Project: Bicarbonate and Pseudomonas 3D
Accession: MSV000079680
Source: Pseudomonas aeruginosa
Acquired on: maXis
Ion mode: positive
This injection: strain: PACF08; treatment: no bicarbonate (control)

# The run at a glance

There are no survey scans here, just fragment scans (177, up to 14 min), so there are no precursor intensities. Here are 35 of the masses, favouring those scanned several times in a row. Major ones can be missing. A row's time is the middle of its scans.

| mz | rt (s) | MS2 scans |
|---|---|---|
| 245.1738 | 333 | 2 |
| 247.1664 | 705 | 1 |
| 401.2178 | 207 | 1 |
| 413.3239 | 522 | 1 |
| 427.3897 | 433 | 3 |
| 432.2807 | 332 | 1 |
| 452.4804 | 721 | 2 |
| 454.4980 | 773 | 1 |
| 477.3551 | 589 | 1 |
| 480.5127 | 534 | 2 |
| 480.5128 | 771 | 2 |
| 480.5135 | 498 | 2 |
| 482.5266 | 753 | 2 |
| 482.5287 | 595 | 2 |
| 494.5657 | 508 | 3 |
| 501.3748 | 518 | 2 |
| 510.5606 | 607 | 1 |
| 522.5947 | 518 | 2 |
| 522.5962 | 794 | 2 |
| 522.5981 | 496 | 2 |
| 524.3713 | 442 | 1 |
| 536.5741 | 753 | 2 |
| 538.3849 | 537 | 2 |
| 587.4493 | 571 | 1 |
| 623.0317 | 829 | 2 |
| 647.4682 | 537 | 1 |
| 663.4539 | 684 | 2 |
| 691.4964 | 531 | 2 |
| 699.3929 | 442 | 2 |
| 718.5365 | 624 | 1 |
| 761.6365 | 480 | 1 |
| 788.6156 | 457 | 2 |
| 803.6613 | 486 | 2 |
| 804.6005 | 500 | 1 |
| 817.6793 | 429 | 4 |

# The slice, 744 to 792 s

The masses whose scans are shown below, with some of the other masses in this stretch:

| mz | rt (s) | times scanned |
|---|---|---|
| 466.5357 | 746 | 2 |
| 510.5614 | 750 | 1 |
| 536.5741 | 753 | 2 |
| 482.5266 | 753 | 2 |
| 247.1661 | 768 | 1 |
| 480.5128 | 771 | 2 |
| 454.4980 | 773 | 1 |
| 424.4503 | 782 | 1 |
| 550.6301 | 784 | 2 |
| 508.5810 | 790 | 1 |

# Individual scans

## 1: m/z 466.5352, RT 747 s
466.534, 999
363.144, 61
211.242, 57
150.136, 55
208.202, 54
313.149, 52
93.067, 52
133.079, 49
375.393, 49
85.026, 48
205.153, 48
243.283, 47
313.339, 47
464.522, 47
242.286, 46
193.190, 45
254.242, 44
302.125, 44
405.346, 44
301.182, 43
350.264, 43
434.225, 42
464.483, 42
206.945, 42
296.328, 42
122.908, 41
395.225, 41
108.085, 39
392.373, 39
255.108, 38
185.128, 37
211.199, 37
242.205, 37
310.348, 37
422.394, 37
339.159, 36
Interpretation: Assigned ions: 310.348 C21H44N+, 211.242 C15H31+. Ion formula probably C32H68N+.

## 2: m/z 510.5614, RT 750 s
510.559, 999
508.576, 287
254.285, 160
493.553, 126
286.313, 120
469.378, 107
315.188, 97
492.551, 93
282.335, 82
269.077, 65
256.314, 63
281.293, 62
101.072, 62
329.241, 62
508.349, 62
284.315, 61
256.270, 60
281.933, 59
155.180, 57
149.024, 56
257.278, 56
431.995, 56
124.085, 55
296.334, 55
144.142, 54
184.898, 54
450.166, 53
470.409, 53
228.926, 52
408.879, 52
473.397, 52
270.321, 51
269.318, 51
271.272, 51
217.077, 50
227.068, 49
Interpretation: Losses from the precursor: H2O to 492.551. Ion formula probably C34H72NO+.

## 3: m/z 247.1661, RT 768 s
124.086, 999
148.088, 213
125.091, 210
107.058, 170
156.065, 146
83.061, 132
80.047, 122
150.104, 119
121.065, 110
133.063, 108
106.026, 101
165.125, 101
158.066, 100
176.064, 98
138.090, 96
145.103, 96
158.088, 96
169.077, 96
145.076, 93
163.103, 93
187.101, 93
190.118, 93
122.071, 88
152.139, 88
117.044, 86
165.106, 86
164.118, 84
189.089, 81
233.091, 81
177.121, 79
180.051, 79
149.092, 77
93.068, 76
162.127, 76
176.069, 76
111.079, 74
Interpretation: Peaks explained: 148.088 C8H10N3+, 145.076 C9H9N2+, 124.086 C6H10N3+, 83.061 C4H7N2+. Ion formula probably C12H19N6+. Confidence 0.66.

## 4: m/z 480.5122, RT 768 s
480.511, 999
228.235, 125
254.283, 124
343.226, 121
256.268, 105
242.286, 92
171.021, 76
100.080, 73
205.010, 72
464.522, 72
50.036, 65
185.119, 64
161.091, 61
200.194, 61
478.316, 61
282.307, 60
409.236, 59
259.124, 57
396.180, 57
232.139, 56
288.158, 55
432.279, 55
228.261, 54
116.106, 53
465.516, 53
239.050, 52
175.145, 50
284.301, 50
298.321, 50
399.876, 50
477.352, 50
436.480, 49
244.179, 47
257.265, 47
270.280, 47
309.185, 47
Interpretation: Ion formula probably C32H66NO+. This scan alone may not settle the call.

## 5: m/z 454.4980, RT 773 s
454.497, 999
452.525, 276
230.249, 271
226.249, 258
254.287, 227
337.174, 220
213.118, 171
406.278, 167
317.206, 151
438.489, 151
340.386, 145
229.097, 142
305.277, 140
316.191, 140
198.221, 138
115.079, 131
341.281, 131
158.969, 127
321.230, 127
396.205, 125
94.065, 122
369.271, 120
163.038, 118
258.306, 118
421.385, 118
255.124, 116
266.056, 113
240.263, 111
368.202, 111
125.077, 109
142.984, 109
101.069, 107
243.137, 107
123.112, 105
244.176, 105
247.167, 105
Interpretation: Ion formula probably C30H64NO+. This scan alone may not settle the call. Much of the strong signal is not assigned to this ion.

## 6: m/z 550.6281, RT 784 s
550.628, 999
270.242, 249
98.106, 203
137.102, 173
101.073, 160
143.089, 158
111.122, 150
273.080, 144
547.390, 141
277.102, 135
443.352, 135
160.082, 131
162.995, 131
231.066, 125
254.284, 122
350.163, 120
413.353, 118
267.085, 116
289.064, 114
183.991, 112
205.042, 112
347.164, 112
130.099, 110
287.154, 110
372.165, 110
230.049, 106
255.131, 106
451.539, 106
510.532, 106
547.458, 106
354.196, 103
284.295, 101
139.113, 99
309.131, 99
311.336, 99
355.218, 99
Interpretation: Ion formula probably C38H80N+. Much of the strong signal is not assigned to this ion.

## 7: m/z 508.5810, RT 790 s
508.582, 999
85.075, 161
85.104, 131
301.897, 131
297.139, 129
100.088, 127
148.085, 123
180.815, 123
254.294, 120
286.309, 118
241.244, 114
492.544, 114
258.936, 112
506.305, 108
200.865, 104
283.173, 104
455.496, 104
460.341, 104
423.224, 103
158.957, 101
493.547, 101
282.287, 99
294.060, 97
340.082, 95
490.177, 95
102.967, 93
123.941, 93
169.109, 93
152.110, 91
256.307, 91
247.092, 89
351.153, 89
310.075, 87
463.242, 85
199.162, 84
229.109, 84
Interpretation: Ion formula probably C35H74N+. This scan alone may not settle the call. Much of the strong signal is not assigned to this ion.

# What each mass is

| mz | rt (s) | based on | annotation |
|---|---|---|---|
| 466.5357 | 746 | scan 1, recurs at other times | tentatively C32H68N+ (perhaps background, or a peak's tail) |
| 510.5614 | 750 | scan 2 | tentatively C34H72NO+ |
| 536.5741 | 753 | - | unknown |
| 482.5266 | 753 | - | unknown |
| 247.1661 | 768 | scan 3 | tentatively C12H19N6+ |
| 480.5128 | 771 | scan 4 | tentatively C32H66NO+ |
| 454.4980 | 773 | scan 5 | tentatively C30H64NO+ (the spectrum may be mixed) |
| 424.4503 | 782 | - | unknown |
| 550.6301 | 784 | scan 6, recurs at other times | tentatively C38H80N+ (the spectrum may be mixed) (perhaps background, or a peak's tail) |
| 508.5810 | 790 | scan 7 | tentatively C35H74N+ (the spectrum may be mixed) |